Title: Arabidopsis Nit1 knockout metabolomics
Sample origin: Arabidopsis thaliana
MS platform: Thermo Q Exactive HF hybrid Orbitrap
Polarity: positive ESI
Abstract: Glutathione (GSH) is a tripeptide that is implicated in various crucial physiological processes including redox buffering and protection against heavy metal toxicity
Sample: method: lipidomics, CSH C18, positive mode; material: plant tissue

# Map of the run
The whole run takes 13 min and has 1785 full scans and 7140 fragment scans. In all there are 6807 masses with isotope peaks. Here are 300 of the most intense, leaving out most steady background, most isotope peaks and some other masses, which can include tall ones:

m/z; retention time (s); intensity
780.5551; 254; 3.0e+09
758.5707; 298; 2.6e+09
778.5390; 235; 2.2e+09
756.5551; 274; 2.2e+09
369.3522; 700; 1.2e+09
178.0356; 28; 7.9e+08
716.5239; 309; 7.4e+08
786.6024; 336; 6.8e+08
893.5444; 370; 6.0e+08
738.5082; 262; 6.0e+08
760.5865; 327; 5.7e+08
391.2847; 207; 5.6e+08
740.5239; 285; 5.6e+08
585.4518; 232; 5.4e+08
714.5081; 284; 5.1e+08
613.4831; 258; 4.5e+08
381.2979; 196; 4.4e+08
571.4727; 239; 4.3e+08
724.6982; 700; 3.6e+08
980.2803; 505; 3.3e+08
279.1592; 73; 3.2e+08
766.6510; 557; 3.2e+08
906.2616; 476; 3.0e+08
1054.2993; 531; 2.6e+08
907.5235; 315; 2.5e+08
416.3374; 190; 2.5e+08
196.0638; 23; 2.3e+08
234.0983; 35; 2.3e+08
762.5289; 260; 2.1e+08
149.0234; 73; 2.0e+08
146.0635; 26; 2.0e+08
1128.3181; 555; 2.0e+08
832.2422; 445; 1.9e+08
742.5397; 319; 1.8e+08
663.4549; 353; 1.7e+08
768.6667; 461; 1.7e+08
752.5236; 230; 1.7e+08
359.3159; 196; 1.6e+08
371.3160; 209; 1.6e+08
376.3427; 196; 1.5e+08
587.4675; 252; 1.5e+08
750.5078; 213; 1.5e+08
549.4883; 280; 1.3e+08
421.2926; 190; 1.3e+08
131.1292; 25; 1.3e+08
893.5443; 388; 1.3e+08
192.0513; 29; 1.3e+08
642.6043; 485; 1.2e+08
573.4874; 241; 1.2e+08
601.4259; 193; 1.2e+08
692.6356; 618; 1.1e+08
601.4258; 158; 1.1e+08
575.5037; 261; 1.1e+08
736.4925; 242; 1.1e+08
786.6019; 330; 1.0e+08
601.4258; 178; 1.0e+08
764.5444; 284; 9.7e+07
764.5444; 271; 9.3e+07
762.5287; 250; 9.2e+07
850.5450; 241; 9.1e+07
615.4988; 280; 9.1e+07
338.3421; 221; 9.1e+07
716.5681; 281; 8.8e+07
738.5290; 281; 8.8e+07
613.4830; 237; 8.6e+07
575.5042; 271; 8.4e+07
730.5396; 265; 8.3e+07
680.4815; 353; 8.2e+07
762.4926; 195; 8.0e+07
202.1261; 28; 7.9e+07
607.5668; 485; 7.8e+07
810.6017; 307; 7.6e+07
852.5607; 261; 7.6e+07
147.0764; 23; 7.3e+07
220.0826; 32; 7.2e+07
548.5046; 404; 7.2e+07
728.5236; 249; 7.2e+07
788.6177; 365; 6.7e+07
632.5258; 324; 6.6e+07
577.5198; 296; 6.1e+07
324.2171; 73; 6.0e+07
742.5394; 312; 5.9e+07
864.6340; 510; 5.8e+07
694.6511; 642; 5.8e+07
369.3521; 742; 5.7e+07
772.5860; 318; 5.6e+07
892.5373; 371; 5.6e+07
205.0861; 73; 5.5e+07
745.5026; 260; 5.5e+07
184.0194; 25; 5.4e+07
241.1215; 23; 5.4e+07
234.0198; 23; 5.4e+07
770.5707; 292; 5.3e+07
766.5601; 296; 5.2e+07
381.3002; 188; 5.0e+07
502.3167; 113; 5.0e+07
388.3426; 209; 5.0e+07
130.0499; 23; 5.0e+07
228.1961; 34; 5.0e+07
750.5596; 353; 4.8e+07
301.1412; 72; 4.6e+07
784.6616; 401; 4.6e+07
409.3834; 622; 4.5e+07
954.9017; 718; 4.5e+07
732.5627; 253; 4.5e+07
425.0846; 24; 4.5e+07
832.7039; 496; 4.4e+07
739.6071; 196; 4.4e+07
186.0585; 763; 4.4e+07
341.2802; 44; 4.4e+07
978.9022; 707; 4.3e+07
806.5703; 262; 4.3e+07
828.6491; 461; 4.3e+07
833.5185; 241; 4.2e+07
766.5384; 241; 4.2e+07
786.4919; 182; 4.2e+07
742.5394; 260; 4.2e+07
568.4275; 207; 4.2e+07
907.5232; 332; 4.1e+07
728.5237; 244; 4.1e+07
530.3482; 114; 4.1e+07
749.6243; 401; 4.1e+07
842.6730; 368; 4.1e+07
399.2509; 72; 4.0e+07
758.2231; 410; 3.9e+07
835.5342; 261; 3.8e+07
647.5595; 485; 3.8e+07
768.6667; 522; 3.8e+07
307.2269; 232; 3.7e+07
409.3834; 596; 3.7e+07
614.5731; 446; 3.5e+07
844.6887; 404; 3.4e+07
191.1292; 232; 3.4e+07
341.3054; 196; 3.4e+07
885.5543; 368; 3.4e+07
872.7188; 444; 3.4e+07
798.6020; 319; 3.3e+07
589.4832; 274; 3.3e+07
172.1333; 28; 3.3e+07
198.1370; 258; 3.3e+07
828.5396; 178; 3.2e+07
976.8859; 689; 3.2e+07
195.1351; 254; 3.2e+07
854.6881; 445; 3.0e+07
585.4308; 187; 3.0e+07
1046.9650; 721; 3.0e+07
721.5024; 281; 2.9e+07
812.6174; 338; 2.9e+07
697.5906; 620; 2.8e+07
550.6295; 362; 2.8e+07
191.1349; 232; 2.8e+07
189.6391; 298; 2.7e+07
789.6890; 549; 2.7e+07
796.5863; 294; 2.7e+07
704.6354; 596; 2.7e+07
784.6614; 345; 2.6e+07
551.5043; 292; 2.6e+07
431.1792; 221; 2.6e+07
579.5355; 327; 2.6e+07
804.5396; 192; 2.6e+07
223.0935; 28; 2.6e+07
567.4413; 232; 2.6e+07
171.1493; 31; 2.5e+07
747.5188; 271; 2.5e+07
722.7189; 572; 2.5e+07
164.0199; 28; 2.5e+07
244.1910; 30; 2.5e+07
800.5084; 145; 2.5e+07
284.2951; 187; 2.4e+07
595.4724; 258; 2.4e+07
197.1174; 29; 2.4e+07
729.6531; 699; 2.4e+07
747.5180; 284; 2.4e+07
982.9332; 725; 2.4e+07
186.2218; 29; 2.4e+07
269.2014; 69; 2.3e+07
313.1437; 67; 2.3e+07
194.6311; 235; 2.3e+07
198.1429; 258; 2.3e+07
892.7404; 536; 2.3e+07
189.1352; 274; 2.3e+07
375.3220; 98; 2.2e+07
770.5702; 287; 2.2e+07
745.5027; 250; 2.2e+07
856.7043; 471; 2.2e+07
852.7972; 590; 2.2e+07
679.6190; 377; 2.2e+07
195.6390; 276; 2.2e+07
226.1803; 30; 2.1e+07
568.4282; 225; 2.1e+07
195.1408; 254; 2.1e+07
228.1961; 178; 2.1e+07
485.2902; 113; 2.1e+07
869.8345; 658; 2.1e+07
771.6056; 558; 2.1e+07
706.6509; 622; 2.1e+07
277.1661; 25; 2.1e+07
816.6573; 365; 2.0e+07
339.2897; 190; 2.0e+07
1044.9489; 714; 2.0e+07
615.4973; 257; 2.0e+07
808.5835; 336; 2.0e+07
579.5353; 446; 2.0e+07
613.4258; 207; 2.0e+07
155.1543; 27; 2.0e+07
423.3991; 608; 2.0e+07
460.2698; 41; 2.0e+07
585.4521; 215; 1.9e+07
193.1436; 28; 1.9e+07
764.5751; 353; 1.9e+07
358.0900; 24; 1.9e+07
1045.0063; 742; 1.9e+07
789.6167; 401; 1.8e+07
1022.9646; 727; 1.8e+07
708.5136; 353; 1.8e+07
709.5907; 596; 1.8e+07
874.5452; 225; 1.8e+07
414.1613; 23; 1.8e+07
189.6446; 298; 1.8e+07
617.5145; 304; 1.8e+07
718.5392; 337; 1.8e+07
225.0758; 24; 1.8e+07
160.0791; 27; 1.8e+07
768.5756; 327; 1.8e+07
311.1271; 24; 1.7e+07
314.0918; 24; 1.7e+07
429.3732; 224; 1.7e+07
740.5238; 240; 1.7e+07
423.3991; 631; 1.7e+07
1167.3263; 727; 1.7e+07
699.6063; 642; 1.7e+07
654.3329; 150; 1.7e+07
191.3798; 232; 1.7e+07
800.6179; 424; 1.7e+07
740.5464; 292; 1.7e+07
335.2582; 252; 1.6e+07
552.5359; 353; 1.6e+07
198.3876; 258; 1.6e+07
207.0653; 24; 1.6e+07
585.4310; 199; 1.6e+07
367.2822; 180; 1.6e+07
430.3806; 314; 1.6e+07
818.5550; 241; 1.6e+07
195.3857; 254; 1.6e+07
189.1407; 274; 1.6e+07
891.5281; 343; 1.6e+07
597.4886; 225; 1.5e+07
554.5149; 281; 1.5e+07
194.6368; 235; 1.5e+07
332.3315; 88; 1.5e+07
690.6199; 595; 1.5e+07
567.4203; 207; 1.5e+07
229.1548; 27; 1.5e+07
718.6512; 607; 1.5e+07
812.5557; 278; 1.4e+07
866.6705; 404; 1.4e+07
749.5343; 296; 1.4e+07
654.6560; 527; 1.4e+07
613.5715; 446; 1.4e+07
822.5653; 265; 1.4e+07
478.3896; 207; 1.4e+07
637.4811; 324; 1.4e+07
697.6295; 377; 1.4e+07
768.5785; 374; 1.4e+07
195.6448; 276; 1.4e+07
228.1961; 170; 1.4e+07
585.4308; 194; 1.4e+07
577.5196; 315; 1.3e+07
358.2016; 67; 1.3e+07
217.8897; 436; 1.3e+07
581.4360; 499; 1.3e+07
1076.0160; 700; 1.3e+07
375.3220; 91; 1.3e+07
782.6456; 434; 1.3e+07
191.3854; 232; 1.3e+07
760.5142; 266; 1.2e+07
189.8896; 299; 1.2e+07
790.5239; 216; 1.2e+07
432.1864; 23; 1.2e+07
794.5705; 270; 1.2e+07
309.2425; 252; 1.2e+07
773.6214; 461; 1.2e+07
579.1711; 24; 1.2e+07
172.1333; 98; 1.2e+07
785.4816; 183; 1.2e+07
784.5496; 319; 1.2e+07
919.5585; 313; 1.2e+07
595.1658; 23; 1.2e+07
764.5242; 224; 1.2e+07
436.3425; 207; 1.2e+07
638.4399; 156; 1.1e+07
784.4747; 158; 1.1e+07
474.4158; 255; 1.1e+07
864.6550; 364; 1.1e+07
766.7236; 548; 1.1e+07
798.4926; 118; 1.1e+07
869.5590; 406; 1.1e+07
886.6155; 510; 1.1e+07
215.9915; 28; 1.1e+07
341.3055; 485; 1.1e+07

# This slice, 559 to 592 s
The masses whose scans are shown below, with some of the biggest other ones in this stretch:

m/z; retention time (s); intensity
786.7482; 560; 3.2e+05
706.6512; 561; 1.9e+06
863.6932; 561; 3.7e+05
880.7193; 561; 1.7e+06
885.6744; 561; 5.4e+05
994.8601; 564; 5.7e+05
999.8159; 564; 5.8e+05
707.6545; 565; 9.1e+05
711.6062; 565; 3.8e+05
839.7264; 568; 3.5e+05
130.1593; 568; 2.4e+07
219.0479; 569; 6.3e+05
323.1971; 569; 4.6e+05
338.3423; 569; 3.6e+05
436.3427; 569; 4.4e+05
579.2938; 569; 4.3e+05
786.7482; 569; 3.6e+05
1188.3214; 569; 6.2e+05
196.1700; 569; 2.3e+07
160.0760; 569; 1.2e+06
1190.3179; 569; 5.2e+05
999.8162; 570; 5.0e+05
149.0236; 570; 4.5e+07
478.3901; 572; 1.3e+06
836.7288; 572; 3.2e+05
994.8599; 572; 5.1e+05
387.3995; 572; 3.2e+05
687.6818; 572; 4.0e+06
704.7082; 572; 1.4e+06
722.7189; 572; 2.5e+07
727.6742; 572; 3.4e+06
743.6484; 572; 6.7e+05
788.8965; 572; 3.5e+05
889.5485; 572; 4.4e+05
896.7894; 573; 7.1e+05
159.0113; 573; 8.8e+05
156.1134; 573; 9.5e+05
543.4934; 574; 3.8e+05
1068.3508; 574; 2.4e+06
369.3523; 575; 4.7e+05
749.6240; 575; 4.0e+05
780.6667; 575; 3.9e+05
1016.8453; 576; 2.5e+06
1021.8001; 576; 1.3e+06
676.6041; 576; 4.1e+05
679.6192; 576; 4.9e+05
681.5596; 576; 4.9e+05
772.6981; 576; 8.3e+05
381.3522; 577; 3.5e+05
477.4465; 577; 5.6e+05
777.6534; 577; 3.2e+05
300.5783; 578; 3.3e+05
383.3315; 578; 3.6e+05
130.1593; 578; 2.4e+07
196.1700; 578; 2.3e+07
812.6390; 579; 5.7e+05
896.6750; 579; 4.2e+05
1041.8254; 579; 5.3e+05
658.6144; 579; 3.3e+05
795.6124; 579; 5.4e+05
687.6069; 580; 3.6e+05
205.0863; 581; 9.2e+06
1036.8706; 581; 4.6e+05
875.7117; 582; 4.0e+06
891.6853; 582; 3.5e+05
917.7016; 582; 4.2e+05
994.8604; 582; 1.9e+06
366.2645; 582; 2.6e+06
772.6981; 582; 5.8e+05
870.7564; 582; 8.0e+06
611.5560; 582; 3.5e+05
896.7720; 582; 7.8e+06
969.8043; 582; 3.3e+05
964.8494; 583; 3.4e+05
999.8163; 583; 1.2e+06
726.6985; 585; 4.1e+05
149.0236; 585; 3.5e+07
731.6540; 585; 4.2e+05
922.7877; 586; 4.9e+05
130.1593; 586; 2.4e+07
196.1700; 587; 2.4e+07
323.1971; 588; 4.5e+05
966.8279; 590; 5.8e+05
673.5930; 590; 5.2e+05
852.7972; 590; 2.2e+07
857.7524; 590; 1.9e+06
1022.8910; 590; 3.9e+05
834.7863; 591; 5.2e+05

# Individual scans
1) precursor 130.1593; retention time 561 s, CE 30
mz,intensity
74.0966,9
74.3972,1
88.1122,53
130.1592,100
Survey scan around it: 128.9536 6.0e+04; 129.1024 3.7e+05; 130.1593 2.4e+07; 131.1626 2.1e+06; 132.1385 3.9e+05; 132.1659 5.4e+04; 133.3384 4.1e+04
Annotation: The ion is C8H20N+. Estimated probability 1.00. Likely class: Organonitrogen compounds.
Peak formulas, by exact mass:
  m/z 74.0966 C4H12N+ (loss of C4H8)
  m/z 88.1122 C5H14N+ (loss of C3H6)
  m/z 130.1592 precursor

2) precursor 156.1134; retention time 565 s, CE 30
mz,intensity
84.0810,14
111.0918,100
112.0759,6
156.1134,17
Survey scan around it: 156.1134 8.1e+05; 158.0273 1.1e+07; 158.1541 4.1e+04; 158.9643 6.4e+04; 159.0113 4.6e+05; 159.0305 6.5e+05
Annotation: Likely formula C7H13N3O ([M+H]+, ion C7H14N3O+). Estimated probability 0.71. Likely class: Carboxylic acids and derivatives.
Peak formulas, by exact mass:
  m/z 84.0810 C5H10N+ (loss of C2H4N2O)
  m/z 111.0918 C6H11N2+ (loss of CH3NO)
  m/z 112.0759 C6H10NO+ (loss of CH4N2)
  m/z 156.1134 precursor

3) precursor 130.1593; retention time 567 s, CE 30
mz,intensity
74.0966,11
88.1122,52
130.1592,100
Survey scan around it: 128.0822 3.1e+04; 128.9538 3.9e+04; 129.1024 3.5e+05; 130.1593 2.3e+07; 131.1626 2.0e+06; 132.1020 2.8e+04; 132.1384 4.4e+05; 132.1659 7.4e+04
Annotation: The ion is C8H20N+. Estimated probability 1.00. Likely class: Organonitrogen compounds.
Peak formulas, by exact mass:
  m/z 74.0966 C4H12N+ (loss of C4H8)
  m/z 88.1122 C5H14N+ (loss of C3H6)
  m/z 130.1592 precursor

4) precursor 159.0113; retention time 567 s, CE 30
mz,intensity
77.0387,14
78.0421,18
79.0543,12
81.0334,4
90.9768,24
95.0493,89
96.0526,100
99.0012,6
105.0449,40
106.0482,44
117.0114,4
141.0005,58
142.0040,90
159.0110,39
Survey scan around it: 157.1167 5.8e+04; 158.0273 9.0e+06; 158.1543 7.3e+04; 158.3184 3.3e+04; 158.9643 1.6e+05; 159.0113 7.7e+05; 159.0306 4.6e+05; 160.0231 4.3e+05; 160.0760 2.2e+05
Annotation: The ion is C6H7O3S+. Some main peaks are unassigned, so the spectrum may be mixed.

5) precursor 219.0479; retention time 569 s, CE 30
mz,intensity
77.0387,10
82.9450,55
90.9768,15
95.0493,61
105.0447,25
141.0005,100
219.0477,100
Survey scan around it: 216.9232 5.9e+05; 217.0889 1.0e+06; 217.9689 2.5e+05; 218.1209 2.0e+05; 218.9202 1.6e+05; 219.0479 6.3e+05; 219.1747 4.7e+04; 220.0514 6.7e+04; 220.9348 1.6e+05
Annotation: [M+H]+ of C12H10O2S; probably Diphenylsulfone, O=S(=O)(c1ccccc1)c1ccccc1 or a near isomer. Estimated probability 0.82. Likely class: Benzene and substituted derivatives.
Chance of each structure for C12H10O2S [M+H]+:
  Diphenylsulfone, O=S(=O)(c1ccccc1)c1ccccc1: 0.45
  other: 0.55
Peak formulas, by exact mass:
  m/z 77.0387 C6H5+
  m/z 95.0493 C6H7O+
  m/z 141.0005 C6H5O2S+ (loss of C6H6)
  m/z 219.0477 precursor

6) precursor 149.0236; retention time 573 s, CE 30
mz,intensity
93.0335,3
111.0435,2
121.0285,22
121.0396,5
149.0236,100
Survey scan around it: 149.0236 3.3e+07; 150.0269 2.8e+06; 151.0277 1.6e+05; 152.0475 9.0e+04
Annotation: The ion is C8H5O3+. Estimated probability 1.00.
Peak formulas, by exact mass:
  m/z 93.0335 C6H5O+ (loss of C2O2)
  m/z 121.0285 C7H5O2+ (loss of CO)
  m/z 149.0236 precursor

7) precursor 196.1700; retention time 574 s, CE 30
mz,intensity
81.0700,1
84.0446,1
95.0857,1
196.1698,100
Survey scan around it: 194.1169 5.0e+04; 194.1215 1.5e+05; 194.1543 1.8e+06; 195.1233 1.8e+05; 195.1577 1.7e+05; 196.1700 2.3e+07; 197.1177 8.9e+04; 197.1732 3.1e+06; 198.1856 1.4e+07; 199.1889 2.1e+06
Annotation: The ion is C12H22NO+. Estimated probability 1.00.
Peak formulas, by exact mass:
  m/z 81.0700 C6H9+
  m/z 84.0446 C4H6NO+
  m/z 95.0857 C7H11+
  m/z 196.1698 precursor

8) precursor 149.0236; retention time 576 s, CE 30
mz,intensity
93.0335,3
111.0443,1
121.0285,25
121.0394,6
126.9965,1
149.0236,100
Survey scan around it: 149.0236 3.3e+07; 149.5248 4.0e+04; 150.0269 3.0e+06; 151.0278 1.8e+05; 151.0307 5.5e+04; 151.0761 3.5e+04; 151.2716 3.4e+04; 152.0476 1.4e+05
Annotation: The ion is C8H5O3+. Estimated probability 1.00.
Peak formulas, by exact mass:
  m/z 93.0335 C6H5O+ (loss of C2O2)
  m/z 121.0285 C7H5O2+ (loss of CO)
  m/z 149.0236 precursor

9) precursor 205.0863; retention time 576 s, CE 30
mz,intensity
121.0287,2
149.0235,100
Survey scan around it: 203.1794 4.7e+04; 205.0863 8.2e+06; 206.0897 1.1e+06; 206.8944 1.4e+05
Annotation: The ion is C12H13O3+. Estimated probability 0.95.
Chance of each structure:
  4-acetyl-2-prop-2-enoxybenzaldehyde, C=CCOc1cc(C(C)=O)ccc1C=O as [M+H]+: 0.07
  Monobutyl phthalate, CCCCOC(=O)c1ccccc1C(=O)O as [M+H-H2O]+: 0.03
  5'-methylspiro[2-benzofuran-3,2'-oxolane]-1-one, CC1CCC2(OC(=O)c3ccccc32)O1 as [M+H]+: 0.03
  other: 0.87
Peak formulas, by exact mass:
  m/z 149.0235 C8H5O3+ (loss of C4H8)

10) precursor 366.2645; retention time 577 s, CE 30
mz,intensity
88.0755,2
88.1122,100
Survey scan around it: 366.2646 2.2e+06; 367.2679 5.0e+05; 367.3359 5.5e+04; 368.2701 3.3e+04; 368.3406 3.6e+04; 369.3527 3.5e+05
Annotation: Ion formula probably C21H36NO4+. Estimated probability 0.76.
Peak formulas, by exact mass:
  m/z 88.1122 C5H14N+

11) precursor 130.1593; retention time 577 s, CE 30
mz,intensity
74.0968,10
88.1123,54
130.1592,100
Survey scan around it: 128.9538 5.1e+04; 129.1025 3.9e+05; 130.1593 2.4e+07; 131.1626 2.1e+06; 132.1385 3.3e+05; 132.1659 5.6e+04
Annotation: The ion is C8H20N+. Estimated probability 1.00. Likely class: Organonitrogen compounds.
Peak formulas, by exact mass:
  m/z 74.0968 C4H12N+ (loss of C4H8)
  m/z 88.1123 C5H14N+ (loss of C3H6)
  m/z 130.1592 precursor

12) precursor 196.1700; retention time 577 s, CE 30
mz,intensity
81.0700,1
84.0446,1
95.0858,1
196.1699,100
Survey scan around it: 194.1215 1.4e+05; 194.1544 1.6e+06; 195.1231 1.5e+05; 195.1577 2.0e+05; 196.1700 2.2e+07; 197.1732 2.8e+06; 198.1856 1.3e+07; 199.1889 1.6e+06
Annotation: The ion is C12H22NO+. Estimated probability 1.00.
Peak formulas, by exact mass:
  m/z 81.0700 C6H9+
  m/z 84.0446 C4H6NO+
  m/z 95.0858 C7H11+
  m/z 196.1699 precursor

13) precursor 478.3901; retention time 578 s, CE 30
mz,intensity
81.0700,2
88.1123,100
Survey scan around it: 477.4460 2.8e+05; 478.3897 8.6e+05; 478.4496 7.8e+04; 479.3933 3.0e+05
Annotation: The ion is C29H52NO4+. Estimated probability 0.99.
Peak formulas, by exact mass:
  m/z 88.1123 C5H14N+

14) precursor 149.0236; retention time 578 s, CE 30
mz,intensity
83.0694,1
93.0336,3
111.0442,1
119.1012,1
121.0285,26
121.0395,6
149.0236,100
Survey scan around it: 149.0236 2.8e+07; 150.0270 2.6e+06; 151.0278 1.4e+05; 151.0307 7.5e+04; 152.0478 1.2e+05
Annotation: The ion is C8H5O3+. Estimated probability 1.00.
Peak formulas, by exact mass:
  m/z 93.0336 C6H5O+ (loss of C2O2)
  m/z 121.0285 C7H5O2+ (loss of CO)
  m/z 149.0236 precursor

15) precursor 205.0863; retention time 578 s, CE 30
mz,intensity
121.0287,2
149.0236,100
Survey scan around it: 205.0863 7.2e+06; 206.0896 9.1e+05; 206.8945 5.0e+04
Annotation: The ion is C12H13O3+. Estimated probability 0.96.
Peak formulas, by exact mass:
  m/z 149.0236 C8H5O3+ (loss of C4H8)

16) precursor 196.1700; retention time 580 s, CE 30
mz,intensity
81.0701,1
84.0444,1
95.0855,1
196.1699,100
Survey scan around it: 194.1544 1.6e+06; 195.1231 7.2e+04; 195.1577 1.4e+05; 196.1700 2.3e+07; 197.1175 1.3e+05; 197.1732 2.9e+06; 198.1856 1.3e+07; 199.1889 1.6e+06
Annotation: The ion is C12H22NO+. Estimated probability 1.00.
Peak formulas, by exact mass:
  m/z 81.0701 C6H9+
  m/z 84.0444 C4H6NO+
  m/z 95.0855 C7H11+
  m/z 196.1699 precursor

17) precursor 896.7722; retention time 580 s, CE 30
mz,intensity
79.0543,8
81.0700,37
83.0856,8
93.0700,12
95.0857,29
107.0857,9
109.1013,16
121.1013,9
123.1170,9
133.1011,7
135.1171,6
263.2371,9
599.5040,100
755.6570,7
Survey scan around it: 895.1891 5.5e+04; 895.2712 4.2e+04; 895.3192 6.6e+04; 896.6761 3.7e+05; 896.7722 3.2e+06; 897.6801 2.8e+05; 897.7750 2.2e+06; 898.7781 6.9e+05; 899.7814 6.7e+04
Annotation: Lipid: TG 54:6 (C57H98O6, [M+NH4]+). Sum composition; the individual chains are not resolved.
Peak formulas, by exact mass:
  m/z 79.0543 C6H7+
  m/z 81.0700 C6H9+
  m/z 83.0856 C6H11+
  m/z 93.0700 C7H9+
  m/z 95.0857 C7H11+
  m/z 107.0857 C8H11+
  m/z 109.1013 C8H13+
  m/z 121.1013 C9H13+
  m/z 123.1170 C9H15+
  m/z 133.1011 C10H13+
  m/z 135.1171 C10H15+
  m/z 263.2371 C18H31O+
  m/z 599.5040 C39H67O4+
  m/z 755.6570 C49H87O5+

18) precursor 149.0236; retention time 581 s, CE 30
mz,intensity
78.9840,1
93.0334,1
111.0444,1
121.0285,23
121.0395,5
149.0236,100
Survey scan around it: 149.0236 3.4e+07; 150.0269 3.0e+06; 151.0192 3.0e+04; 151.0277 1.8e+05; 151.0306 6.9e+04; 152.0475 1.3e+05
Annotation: The ion is C8H5O3+. Estimated probability 1.00.
Peak formulas, by exact mass:
  m/z 93.0334 C6H5O+ (loss of C2O2)
  m/z 121.0285 C7H5O2+ (loss of CO)
  m/z 149.0236 precursor

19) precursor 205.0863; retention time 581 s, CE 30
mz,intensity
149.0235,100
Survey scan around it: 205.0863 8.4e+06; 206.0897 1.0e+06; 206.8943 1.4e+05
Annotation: The ion is C12H13O3+. Estimated probability 0.96.
Peak formulas, by exact mass:
  m/z 149.0235 C8H5O3+ (loss of C4H8)

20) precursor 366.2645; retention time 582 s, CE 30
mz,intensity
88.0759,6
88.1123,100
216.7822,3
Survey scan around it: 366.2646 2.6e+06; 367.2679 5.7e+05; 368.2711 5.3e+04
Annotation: Ion formula probably C21H36NO4+. Estimated probability 0.80.
Peak formulas, by exact mass:
  m/z 88.0759 C4H10NO+
  m/z 88.1123 C5H14N+

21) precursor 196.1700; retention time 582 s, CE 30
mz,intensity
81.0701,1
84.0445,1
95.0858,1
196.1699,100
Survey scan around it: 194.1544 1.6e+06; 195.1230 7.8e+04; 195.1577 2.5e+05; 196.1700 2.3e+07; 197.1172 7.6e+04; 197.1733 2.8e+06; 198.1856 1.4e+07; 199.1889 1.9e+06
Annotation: The ion is C12H22NO+. Estimated probability 1.00.
Peak formulas, by exact mass:
  m/z 81.0701 C6H9+
  m/z 84.0445 C4H6NO+
  m/z 95.0858 C7H11+
  m/z 196.1699 precursor

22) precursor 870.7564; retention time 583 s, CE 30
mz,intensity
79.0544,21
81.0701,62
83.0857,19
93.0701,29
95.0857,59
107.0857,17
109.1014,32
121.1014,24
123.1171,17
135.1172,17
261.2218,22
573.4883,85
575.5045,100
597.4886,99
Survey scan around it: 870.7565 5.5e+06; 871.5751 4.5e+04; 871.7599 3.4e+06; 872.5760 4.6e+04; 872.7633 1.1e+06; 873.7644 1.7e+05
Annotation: Lipid: TG 52:5 (C55H96O6, [M+NH4]+). Only the total of carbons and double bonds is known.
Peak formulas, by exact mass:
  m/z 79.0544 C6H7+
  m/z 81.0701 C6H9+
  m/z 83.0857 C6H11+
  m/z 93.0701 C7H9+
  m/z 95.0857 C7H11+
  m/z 107.0857 C8H11+
  m/z 109.1014 C8H13+
  m/z 121.1014 C9H13+
  m/z 123.1171 C9H15+
  m/z 135.1172 C10H15+
  m/z 261.2218 C18H29O+
  m/z 573.4883 C37H65O4+
  m/z 575.5045 C37H67O4+
  m/z 597.4886 C39H65O4+

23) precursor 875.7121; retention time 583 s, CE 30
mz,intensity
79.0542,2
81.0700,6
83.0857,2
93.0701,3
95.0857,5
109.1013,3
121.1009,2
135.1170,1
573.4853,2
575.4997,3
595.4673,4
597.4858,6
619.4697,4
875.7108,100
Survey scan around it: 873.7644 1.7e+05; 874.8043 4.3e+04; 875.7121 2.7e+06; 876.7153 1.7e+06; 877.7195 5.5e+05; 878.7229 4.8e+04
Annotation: Comes out with scan 22, and the two masses fit one molecule, C55H96O6, as [M+NH4]+ there and [M+Na]+ here. That would make the ion C55H96NaO6+.
Peak formulas, by exact mass:
  m/z 79.0542 C6H7+
  m/z 81.0700 C6H9+
  m/z 83.0857 C6H11+
  m/z 93.0701 C7H9+
  m/z 95.0857 C7H11+
  m/z 109.1013 C8H13+
  m/z 121.1009 C9H13+
  m/z 135.1170 C10H15+
  m/z 573.4853 C35H66NaO4+
  m/z 597.4858 C37H66NaO4+
  m/z 619.4697 C39H64NaO4+
  m/z 875.7108 precursor

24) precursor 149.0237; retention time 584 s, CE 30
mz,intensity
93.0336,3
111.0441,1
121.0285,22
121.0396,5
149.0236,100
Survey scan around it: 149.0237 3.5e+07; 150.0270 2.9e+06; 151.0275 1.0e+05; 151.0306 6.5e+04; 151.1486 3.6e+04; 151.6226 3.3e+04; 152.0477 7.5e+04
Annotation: The ion is C8H5O3+. Estimated probability 1.00.
Peak formulas, by exact mass:
  m/z 93.0336 C6H5O+ (loss of C2O2)
  m/z 121.0285 C7H5O2+ (loss of CO)
  m/z 149.0236 precursor

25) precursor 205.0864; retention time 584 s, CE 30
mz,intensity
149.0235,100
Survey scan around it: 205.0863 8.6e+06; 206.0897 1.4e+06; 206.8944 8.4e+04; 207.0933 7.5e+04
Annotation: The ion is C12H13O3+. Estimated probability 0.96.
Chance of each structure:
  4-acetyl-2-prop-2-enoxybenzaldehyde, C=CCOc1cc(C(C)=O)ccc1C=O as [M+H]+: 0.07
  Monobutyl phthalate, CCCCOC(=O)c1ccccc1C(=O)O as [M+H-H2O]+: 0.04
  other: 0.89
Peak formulas, by exact mass:
  m/z 149.0235 C8H5O3+ (loss of C4H8)

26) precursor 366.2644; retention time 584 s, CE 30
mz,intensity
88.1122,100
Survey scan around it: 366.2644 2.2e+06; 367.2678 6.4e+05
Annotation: Ion formula probably C21H36NO4+. Estimated probability 0.74.
Peak formulas, by exact mass:
  m/z 88.1122 C5H14N+

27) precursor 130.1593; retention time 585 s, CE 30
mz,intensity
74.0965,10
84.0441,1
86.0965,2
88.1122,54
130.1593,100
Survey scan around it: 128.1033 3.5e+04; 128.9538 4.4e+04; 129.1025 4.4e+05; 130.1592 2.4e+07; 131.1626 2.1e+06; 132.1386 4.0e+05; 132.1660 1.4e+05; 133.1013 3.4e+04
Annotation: The ion is C8H20N+. Estimated probability 1.00. Likely class: Organonitrogen compounds.
Peak formulas, by exact mass:
  m/z 74.0965 C4H12N+ (loss of C4H8)
  m/z 88.1122 C5H14N+ (loss of C3H6)
  m/z 130.1593 precursor

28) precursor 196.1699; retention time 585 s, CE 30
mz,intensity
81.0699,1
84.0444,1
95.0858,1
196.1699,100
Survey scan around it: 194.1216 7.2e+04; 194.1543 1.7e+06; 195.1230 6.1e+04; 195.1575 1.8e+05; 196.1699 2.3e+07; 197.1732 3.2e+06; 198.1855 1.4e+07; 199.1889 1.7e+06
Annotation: The ion is C12H22NO+. Estimated probability 1.00.
Peak formulas, by exact mass:
  m/z 81.0699 C6H9+
  m/z 84.0444 C4H6NO+
  m/z 95.0858 C7H11+
  m/z 196.1699 precursor

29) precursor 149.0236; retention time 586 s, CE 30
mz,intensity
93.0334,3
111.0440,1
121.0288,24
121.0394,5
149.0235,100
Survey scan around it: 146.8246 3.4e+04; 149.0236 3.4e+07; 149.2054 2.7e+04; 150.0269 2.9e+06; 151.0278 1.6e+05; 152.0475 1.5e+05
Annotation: The ion is C8H5O3+. Estimated probability 1.00.
Peak formulas, by exact mass:
  m/z 93.0334 C6H5O+ (loss of C2O2)
  m/z 121.0288 C7H5O2+ (loss of CO)
  m/z 149.0235 precursor

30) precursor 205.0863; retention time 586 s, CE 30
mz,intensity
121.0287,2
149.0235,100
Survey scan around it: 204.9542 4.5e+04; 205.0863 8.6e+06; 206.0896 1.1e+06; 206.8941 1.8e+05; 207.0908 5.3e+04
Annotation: The ion is C12H13O3+. Estimated probability 0.96.
Chance of each structure:
  4-acetyl-2-prop-2-enoxybenzaldehyde, C=CCOc1cc(C(C)=O)ccc1C=O as [M+H]+: 0.07
  Monobutyl phthalate, CCCCOC(=O)c1ccccc1C(=O)O as [M+H-H2O]+: 0.04
  5'-methylspiro[2-benzofuran-3,2'-oxolane]-1-one, CC1CCC2(OC(=O)c3ccccc32)O1 as [M+H]+: 0.03
  other: 0.86
Peak formulas, by exact mass:
  m/z 149.0235 C8H5O3+ (loss of C4H8)

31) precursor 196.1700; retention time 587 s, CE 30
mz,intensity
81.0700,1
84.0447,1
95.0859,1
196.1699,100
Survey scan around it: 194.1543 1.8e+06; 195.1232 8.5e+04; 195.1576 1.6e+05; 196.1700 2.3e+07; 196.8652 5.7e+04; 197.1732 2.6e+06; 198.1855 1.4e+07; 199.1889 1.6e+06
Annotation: The ion is C12H22NO+. Estimated probability 1.00.
Peak formulas, by exact mass:
  m/z 81.0700 C6H9+
  m/z 84.0447 C4H6NO+
  m/z 95.0859 C7H11+
  m/z 196.1699 precursor

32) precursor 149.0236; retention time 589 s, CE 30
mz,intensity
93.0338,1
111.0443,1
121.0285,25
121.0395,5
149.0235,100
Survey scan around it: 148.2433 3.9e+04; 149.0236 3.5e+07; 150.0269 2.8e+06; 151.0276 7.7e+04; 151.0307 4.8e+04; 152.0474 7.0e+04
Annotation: The ion is C8H5O3+. Estimated probability 1.00.
Peak formulas, by exact mass:
  m/z 93.0338 C6H5O+ (loss of C2O2)
  m/z 121.0285 C7H5O2+ (loss of CO)
  m/z 149.0235 precursor

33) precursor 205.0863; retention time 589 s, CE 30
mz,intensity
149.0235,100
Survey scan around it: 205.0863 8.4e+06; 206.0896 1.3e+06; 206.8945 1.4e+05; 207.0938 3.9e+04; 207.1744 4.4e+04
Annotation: The ion is C12H13O3+. Estimated probability 0.97.
Chance of each structure:
  4-acetyl-2-prop-2-enoxybenzaldehyde, C=CCOc1cc(C(C)=O)ccc1C=O as [M+H]+: 0.07
  Monobutyl phthalate, CCCCOC(=O)c1ccccc1C(=O)O as [M+H-H2O]+: 0.04
  other: 0.89
Peak formulas, by exact mass:
  m/z 149.0235 C8H5O3+ (loss of C4H8)

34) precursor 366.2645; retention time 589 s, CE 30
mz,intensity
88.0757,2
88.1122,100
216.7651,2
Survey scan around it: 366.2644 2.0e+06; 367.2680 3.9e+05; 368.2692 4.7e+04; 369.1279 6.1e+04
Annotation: Ion formula probably C21H36NO4+. Estimated probability 0.78.
Peak formulas, by exact mass:
  m/z 88.1122 C5H14N+

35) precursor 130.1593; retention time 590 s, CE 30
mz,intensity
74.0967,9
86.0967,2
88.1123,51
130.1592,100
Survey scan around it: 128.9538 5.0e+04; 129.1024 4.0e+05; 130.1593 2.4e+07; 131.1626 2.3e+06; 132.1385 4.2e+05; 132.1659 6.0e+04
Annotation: The ion is C8H20N+. Estimated probability 1.00. Likely class: Organonitrogen compounds.
Peak formulas, by exact mass:
  m/z 74.0967 C4H12N+ (loss of C4H8)
  m/z 88.1123 C5H14N+ (loss of C3H6)
  m/z 130.1592 precursor

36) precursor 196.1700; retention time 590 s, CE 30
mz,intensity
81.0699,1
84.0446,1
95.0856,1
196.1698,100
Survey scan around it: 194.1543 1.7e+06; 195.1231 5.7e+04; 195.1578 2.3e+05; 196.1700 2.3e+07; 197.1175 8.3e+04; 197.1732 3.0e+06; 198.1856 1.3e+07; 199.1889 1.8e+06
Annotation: The ion is C12H22NO+. Estimated probability 1.00.
Peak formulas, by exact mass:
  m/z 81.0699 C6H9+
  m/z 84.0446 C4H6NO+
  m/z 95.0856 C7H11+
  m/z 196.1698 precursor

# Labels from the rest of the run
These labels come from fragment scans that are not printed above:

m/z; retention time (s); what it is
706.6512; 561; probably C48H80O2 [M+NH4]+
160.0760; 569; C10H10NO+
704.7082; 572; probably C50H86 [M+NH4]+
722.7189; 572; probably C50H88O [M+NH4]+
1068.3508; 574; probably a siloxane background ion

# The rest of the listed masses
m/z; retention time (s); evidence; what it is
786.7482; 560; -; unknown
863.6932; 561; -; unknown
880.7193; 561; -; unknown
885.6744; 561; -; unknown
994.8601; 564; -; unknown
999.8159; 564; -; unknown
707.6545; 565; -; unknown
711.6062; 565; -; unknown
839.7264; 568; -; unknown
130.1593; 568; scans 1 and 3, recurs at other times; C8H20N+ (perhaps background, or a peak's tail)
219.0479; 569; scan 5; likely Diphenylsulfone or an isomer, C12H10O2S [M+H]+, usually a lab contaminant
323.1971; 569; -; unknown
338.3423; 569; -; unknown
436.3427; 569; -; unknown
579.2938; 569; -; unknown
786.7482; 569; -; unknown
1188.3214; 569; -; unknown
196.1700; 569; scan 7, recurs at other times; C12H22NO+ (perhaps background, or a peak's tail)
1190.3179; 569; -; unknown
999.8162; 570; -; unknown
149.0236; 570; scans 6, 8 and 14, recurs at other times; C8H5O3+ (perhaps background, or a peak's tail)
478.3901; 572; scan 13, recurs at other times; C29H52NO4+ (perhaps background, or a peak's tail)
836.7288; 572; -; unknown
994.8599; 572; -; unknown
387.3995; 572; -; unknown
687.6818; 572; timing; probably [M+H-H2O]+ of the molecule that gives 722.7189 (C50H88O)
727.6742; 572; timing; probably [M+Na]+ of the molecule that gives 722.7189 (C50H88O)
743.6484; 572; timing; probably [M+K]+ of the molecule that gives 722.7189 (C50H88O)
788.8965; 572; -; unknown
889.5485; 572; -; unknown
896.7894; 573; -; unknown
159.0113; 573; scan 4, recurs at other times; probably C6H7O3S+ (the spectrum may be mixed) (perhaps background, or a peak's tail)
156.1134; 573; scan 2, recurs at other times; probably C7H13N3O [M+H]+ (perhaps background, or a peak's tail)
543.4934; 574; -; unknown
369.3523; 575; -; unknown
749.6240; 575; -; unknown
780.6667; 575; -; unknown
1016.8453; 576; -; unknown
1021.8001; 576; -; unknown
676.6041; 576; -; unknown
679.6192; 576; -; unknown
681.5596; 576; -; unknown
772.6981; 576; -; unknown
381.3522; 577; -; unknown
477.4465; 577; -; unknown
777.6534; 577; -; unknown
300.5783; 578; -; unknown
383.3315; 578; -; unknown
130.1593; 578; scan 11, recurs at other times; C8H20N+ (perhaps background, or a peak's tail)
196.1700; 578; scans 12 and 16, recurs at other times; C12H22NO+ (perhaps background, or a peak's tail)
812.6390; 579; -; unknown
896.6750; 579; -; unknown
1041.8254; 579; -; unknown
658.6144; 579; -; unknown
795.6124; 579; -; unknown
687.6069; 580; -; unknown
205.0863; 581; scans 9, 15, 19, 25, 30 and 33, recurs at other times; C12H13O3+ (perhaps background, or a peak's tail)
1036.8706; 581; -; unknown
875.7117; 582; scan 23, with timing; probably [M+Na]+ of the molecule that gives 870.7564 (TG 52:5)
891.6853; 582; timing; probably [M+K]+ of the molecule that gives 870.7564 (TG 52:5)
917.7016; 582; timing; probably [M+K]+ of the molecule that gives 896.7720 (TG 54:6)
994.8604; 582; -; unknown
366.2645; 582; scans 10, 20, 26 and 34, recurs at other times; tentatively C21H36NO4+ (perhaps background, or a peak's tail)
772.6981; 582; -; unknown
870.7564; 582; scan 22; TG 52:5, C55H96O6 [M+NH4]+
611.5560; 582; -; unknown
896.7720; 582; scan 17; TG 54:6, C57H98O6 [M+NH4]+
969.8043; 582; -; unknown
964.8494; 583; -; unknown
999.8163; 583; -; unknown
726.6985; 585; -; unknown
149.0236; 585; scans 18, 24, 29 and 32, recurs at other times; C8H5O3+ (perhaps background, or a peak's tail)
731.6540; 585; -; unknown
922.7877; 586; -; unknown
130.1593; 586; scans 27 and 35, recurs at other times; C8H20N+ (perhaps background, or a peak's tail)
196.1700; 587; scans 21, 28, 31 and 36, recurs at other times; C12H22NO+ (perhaps background, or a peak's tail)
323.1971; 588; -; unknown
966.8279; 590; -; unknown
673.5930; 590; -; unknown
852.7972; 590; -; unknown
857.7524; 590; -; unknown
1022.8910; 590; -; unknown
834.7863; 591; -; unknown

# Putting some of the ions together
- At 572 s, 4 masses probably come from one molecule, C50H88O: 722.7189 [M+NH4]+, 727.6742 [M+Na]+, 743.6484 [M+K]+ and 687.6818 [M+H-H2O]+.
- At 582 s, 3 masses probably come from one molecule, TG 52:5 (C55H96O6): 870.7564 [M+NH4]+, 875.7117 [M+Na]+ and 891.6853 [M+K]+.
- At 582 s, 2 masses probably come from one molecule, TG 54:6 (C57H98O6): 896.7720 [M+NH4]+ and 917.7016 [M+K]+.